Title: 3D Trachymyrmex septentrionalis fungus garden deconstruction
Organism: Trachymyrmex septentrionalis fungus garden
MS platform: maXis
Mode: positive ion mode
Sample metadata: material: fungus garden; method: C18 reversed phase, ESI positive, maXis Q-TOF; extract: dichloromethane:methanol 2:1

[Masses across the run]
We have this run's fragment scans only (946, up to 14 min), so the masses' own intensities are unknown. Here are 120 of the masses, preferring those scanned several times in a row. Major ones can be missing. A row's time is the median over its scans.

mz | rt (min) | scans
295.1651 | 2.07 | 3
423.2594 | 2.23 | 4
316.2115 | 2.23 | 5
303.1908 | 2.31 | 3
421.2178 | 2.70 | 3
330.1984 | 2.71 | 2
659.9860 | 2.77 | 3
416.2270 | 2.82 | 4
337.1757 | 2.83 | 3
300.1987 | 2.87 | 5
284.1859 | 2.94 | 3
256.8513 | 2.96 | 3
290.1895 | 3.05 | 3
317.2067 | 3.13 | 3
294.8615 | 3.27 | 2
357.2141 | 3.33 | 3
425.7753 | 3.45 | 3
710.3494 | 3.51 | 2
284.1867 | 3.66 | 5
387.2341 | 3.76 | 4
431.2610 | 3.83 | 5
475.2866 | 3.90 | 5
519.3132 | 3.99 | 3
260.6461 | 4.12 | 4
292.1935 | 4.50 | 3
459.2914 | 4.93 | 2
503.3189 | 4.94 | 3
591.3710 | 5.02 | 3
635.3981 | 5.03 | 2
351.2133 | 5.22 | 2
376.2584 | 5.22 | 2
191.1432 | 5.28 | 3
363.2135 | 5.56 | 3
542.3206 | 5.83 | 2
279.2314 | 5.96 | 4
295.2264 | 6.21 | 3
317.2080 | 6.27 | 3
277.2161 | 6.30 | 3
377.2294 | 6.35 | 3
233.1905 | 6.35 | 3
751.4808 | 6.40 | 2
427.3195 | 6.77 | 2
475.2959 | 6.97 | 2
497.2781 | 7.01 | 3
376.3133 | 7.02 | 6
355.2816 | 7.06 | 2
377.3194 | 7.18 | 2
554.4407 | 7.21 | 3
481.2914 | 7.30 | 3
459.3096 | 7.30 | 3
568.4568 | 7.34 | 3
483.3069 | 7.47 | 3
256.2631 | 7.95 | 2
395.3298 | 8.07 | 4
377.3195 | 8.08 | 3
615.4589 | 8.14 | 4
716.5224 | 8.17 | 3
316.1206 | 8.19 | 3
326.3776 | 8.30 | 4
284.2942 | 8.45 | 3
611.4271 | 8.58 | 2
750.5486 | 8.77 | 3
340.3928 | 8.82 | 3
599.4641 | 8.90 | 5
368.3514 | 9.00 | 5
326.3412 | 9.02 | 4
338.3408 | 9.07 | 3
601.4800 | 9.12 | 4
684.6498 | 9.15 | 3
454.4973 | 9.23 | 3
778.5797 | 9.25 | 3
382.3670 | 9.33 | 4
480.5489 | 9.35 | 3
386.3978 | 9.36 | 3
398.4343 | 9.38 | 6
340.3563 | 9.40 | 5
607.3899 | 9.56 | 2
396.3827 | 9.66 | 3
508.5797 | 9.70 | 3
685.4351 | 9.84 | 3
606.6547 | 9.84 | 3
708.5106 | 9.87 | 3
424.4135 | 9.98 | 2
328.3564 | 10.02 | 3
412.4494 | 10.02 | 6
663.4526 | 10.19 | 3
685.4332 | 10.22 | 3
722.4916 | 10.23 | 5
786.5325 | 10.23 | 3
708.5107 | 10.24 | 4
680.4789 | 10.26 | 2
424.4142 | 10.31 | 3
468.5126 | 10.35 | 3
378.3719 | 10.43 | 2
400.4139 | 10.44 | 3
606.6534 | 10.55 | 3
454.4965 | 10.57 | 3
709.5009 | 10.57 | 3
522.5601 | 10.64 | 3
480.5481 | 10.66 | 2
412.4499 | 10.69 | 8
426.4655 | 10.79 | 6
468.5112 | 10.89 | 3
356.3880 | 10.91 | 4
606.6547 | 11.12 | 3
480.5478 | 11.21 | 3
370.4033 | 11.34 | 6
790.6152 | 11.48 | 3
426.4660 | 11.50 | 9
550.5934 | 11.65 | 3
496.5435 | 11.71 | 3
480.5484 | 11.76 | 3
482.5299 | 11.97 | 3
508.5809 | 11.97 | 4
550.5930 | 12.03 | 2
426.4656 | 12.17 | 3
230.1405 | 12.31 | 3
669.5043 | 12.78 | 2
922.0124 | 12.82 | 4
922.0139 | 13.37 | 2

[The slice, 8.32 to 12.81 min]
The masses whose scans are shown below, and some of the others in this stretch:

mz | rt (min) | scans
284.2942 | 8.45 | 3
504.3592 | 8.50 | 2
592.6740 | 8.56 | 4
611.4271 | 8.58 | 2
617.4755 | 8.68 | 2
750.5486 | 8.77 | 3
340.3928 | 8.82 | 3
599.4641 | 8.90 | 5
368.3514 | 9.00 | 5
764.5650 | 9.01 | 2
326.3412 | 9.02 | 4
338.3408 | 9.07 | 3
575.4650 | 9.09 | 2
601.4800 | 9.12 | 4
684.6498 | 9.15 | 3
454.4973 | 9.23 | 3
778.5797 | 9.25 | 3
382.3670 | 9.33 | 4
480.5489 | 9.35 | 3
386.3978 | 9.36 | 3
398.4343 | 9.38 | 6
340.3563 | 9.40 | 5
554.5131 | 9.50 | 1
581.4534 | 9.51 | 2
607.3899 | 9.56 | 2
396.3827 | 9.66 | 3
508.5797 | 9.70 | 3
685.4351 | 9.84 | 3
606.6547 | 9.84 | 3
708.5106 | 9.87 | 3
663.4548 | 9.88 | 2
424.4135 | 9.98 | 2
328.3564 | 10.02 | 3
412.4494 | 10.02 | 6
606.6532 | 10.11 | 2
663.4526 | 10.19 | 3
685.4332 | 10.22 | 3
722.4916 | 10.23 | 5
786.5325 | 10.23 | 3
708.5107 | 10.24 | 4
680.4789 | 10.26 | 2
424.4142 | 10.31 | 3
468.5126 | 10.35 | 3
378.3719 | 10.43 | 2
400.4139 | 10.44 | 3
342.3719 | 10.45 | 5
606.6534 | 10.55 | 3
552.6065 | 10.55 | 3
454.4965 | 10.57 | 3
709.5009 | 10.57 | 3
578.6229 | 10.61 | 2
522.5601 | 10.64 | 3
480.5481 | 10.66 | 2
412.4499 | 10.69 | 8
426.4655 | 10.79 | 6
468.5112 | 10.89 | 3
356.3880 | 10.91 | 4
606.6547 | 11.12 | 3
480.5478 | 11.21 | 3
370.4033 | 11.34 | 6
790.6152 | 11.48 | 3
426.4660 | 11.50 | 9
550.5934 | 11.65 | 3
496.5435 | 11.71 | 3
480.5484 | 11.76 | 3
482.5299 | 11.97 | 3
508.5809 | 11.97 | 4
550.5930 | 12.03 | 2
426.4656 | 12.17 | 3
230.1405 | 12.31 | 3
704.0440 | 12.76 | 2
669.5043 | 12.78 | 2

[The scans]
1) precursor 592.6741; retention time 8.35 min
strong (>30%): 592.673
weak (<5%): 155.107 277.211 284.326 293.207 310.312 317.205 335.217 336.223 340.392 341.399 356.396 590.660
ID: Ion formula C41H86N+; adduct and structure open. A better scan would help confirm this.

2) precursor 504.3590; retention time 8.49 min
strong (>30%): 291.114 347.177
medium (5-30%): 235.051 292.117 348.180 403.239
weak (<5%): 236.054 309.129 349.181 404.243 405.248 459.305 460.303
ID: Tentatively bis(2,4-ditert-butylphenyl) ethyl phosphite, CCOP(Oc1ccc(C(C)(C)C)cc1C(C)(C)C)Oc1ccc(C(C)(C)C)cc1C(C)(C)C (C30H47O3P, [M+NH4]+). A better scan would help confirm this. (p = 0.58).
Possible structures for C30H47O3P [M+NH4]+ (probability):
  bis(2,4-ditert-butylphenyl) ethyl phosphite, CCOP(Oc1ccc(C(C)(C)C)cc1C(C)(C)C)Oc1ccc(C(C)(C)C)cc1C(C)(C)C: 0.58
  something else: 0.42

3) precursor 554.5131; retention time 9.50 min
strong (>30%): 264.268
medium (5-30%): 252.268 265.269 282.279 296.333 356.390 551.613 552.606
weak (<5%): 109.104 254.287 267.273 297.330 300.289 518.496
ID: Likely formula C34H67NO4 ([M+H]+, ion C34H68NO4+). (p = 0.95)

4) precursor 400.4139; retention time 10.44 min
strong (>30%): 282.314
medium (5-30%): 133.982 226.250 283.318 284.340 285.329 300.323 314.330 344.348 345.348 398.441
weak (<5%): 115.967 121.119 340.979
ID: Tentative composition C25H54NO2+. A better scan would help confirm this.

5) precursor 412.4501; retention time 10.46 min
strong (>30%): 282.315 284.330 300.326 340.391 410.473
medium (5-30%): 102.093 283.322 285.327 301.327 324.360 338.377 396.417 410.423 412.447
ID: Tentative composition C27H58NO+. A better scan would help confirm this.

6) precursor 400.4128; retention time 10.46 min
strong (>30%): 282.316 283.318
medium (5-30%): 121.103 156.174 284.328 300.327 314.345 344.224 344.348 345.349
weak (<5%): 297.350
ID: Tentative composition C25H54NO2+. A better scan would help confirm this. (p = 0.88).
Possible structures for C25H50O2 [M+NH4]+ (probability):
  Pentacosanoic acid, CCCCCCCCCCCCCCCCCCCCCCCCC(=O)O: 0.13
  Methyl tetracosanoate, CCCCCCCCCCCCCCCCCCCCCCCC(=O)OC: 0.04
  Stearyl heptanoate, CCCCCCCCCCCCCCCCCCOC(=O)CCCCCC: 0.03
  something else: 0.80

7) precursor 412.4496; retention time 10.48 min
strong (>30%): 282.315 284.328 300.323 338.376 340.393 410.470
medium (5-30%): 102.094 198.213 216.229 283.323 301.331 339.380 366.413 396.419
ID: Tentative composition C27H58NO+. A better scan would help confirm this.

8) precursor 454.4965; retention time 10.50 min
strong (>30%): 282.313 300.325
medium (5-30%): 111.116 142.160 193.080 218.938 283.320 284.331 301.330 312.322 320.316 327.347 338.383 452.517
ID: Tentative composition C30H64NO+. A better scan would help confirm this. (p = 0.76)

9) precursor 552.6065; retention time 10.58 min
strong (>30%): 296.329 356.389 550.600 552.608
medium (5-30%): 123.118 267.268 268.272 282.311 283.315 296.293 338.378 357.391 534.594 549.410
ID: Tentative composition C37H78NO+. A better scan would help confirm this.

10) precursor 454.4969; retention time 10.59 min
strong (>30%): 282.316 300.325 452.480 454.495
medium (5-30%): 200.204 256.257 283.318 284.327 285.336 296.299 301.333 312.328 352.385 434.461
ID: Tentative composition C30H64NO+. A better scan would help confirm this.

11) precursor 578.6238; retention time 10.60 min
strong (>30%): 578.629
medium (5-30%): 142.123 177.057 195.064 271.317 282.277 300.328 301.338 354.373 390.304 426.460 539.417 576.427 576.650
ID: Tentative composition C39H80NO+. A better scan would help confirm this.

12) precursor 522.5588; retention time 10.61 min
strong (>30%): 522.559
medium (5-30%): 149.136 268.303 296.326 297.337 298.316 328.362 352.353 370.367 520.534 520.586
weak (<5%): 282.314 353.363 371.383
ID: Tentative composition C35H72NO+. A better scan would help confirm this.

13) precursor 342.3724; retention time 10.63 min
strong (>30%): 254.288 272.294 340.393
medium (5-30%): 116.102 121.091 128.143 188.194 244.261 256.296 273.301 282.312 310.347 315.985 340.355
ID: Tentative composition C22H48NO+. The call may need more than this one scan.

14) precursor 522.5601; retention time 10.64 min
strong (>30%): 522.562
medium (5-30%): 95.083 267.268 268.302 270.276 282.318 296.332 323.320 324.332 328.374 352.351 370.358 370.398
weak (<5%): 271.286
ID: Tentative composition C35H72NO+. A better scan would help confirm this.

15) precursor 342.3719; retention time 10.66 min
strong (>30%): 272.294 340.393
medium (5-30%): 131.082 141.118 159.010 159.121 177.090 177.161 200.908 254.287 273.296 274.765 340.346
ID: Tentative composition C22H48NO+. The call may need more than this one scan. Some main peaks are unassigned, so the spectrum may be mixed.

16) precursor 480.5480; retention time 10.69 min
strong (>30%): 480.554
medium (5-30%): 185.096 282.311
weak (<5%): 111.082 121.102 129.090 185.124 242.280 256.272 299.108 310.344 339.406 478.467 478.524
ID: Tentative composition C33H70N+. A better scan would help confirm this.

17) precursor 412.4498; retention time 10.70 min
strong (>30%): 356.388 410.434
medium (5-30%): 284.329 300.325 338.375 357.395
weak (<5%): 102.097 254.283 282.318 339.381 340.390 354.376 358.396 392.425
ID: Losses from the precursor: C4H8 to 356.388. Tentative composition C27H58NO+. A better scan would help confirm this. (p = 0.87)

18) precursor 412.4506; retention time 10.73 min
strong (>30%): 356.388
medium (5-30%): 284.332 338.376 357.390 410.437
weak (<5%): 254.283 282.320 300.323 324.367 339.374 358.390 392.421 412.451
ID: Losses from the precursor: C4H8 to 356.388. Tentative composition C27H58NO+. (p = 0.66)

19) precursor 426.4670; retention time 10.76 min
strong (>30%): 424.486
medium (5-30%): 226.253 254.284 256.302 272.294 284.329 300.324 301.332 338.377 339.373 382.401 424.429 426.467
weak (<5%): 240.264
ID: Tentative composition C28H60NO+. A better scan would help confirm this.

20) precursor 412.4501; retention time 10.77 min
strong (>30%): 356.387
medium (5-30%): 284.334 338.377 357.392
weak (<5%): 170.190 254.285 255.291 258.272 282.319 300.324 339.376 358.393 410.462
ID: Tentative composition C27H58NO+. A better scan would help confirm this.

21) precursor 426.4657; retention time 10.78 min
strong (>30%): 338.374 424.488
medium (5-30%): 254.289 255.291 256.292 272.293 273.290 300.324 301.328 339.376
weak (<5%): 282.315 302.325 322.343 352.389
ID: Tentative composition C28H60NO+. A better scan would help confirm this. Some main peaks are unassigned, so the spectrum may be mixed.

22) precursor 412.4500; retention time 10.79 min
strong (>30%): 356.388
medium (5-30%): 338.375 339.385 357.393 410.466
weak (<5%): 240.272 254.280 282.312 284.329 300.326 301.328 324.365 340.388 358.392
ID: Losses from the precursor: C4H8 to 356.388. Tentative composition C27H58NO+. A better scan would help confirm this. (p = 0.73)

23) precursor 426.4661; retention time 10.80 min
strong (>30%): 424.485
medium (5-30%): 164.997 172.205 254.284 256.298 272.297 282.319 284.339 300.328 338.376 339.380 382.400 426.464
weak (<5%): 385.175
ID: Tentative composition C28H60NO+. A better scan would help confirm this.

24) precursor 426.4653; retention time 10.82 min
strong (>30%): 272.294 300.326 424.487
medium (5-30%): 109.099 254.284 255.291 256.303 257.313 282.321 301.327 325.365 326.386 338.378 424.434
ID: Tentative composition C28H60NO+. A better scan would help confirm this.

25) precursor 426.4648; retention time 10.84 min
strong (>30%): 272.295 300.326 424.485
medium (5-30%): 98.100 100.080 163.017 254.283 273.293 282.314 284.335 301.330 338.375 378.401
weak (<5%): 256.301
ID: Tentative composition C28H60NO+. A better scan would help confirm this. Some main peaks are unassigned, so the spectrum may be mixed.

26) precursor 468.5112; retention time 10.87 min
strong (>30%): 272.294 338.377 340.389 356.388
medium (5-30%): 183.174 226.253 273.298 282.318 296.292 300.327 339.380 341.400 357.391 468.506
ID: Tentative composition C31H66NO+. A better scan would help confirm this.

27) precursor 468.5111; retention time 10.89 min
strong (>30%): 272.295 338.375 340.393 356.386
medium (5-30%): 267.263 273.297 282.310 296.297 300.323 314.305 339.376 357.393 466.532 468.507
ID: Tentative composition C31H66NO+. A better scan would help confirm this.

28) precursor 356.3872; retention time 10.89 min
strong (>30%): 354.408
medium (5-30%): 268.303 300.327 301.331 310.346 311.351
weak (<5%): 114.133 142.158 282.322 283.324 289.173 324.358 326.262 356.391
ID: Losses from the precursor: C2H6O to 310.346, C4H8 to 300.327. Tentative composition C23H50NO+. Possibly formed in the source. Some main peaks are unassigned, so the spectrum may be mixed.

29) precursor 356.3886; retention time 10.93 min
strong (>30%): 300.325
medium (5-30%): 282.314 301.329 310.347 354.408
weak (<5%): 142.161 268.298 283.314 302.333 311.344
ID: Tentative composition C23H50NO+. Possibly formed in the source.

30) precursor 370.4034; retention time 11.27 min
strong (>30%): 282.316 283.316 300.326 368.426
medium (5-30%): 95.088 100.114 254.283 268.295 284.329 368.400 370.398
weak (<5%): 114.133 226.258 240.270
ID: Tentative composition C24H52NO+. A better scan would help confirm this. (p = 0.83)

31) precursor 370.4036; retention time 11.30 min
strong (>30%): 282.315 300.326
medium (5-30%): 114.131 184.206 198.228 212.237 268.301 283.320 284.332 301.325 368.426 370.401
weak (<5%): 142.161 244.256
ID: Tentative composition C24H52NO+. A better scan would help confirm this. (p = 0.83)

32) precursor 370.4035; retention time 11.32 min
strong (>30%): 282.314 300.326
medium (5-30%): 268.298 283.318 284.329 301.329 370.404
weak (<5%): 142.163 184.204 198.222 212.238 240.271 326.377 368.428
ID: Tentative composition C24H52NO+. A better scan would help confirm this.

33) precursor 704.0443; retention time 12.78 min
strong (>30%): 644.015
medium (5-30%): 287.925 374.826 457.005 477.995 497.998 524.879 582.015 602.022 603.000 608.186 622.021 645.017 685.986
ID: Assigned product ions: 644.015 C18H18ClF3NO19+, 524.879 C7HClF3N2O20+. Best formula C19H21ClF3N3O20 as [M+H]+; not identified further.

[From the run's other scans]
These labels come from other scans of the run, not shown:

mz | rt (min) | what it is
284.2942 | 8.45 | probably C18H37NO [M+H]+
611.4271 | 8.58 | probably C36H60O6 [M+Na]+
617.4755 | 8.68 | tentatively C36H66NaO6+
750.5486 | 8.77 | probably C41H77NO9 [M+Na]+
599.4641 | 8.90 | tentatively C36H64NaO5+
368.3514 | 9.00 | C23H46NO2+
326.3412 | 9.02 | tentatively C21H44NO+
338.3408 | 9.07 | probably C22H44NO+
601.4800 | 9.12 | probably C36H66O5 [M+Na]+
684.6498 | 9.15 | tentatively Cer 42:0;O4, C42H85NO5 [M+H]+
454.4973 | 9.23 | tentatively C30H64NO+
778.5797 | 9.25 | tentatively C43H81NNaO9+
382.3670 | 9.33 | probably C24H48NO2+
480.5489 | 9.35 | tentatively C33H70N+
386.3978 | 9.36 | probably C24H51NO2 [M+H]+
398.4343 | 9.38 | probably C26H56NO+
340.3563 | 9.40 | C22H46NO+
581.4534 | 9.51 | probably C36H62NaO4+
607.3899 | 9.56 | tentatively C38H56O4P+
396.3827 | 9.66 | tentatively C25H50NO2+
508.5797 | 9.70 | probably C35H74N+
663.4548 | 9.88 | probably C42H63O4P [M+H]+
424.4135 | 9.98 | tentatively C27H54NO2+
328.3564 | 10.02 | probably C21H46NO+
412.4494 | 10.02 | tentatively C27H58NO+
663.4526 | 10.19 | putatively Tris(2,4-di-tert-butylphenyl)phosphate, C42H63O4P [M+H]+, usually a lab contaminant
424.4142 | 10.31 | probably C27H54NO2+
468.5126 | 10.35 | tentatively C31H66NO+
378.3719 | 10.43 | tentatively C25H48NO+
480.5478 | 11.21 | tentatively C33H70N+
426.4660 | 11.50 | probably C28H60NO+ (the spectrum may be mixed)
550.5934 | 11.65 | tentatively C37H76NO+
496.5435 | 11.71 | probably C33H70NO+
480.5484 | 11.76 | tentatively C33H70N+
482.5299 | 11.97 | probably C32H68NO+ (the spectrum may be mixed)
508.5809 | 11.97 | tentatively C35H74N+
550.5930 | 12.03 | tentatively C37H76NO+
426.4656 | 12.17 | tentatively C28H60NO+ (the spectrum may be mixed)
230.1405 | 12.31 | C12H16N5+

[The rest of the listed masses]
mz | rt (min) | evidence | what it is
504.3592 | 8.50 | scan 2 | tentatively bis(2,4-ditert-butylphenyl) ethyl phosphite, C30H47O3P [M+NH4]+, usually a lab contaminant
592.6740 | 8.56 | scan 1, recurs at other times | probably C41H86N+ (perhaps background, or a peak's tail)
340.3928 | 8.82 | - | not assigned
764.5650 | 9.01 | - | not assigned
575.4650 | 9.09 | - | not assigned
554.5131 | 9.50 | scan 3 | probably C34H67NO4 [M+H]+
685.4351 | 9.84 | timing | probably [M+Na]+ of the molecule that gives 663.4548 (C42H63O4P)
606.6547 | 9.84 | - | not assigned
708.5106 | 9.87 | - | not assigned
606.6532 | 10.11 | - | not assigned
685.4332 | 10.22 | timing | probably [M+Na]+ of the molecule that gives 663.4526 (putatively Tris(2,4-di-tert-butylphenyl)phosphate), usually a lab contaminant
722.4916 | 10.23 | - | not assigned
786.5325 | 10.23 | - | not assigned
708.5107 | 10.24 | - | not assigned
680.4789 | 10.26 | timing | probably [M+NH4]+ of the molecule that gives 663.4526 (putatively Tris(2,4-di-tert-butylphenyl)phosphate), usually a lab contaminant
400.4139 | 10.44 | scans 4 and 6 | tentatively C25H54NO2+
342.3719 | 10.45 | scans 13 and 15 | tentatively C22H48NO+
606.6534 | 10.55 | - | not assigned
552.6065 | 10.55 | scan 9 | tentatively C37H78NO+
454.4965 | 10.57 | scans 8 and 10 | tentatively C30H64NO+
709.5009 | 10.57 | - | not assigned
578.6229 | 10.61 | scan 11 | tentatively C39H80NO+
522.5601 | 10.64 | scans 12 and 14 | tentatively C35H72NO+
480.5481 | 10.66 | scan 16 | tentatively C33H70N+
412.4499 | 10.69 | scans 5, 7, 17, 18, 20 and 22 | tentatively C27H58NO+
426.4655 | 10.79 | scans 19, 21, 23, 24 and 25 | tentatively C28H60NO+
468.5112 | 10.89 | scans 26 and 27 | tentatively C31H66NO+
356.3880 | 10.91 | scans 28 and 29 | tentatively C23H50NO+ (the spectrum may be mixed)
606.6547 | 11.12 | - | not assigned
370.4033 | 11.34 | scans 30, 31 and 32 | tentatively C24H52NO+
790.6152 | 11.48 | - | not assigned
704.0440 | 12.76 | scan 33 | probably C19H21ClF3N3O20 [M+H]+
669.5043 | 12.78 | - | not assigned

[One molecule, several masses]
- At 9.88 min, 2 masses probably come from one molecule, C42H63O4P: 663.4548 [M+H]+ and 685.4351 [M+Na]+.
- At 10.19 min, 3 masses probably come from one molecule, putatively Tris(2,4-di-tert-butylphenyl)phosphate (C42H63O4P), usually a lab contaminant: 663.4526 [M+H]+, 685.4332 [M+Na]+ and 680.4789 [M+NH4]+.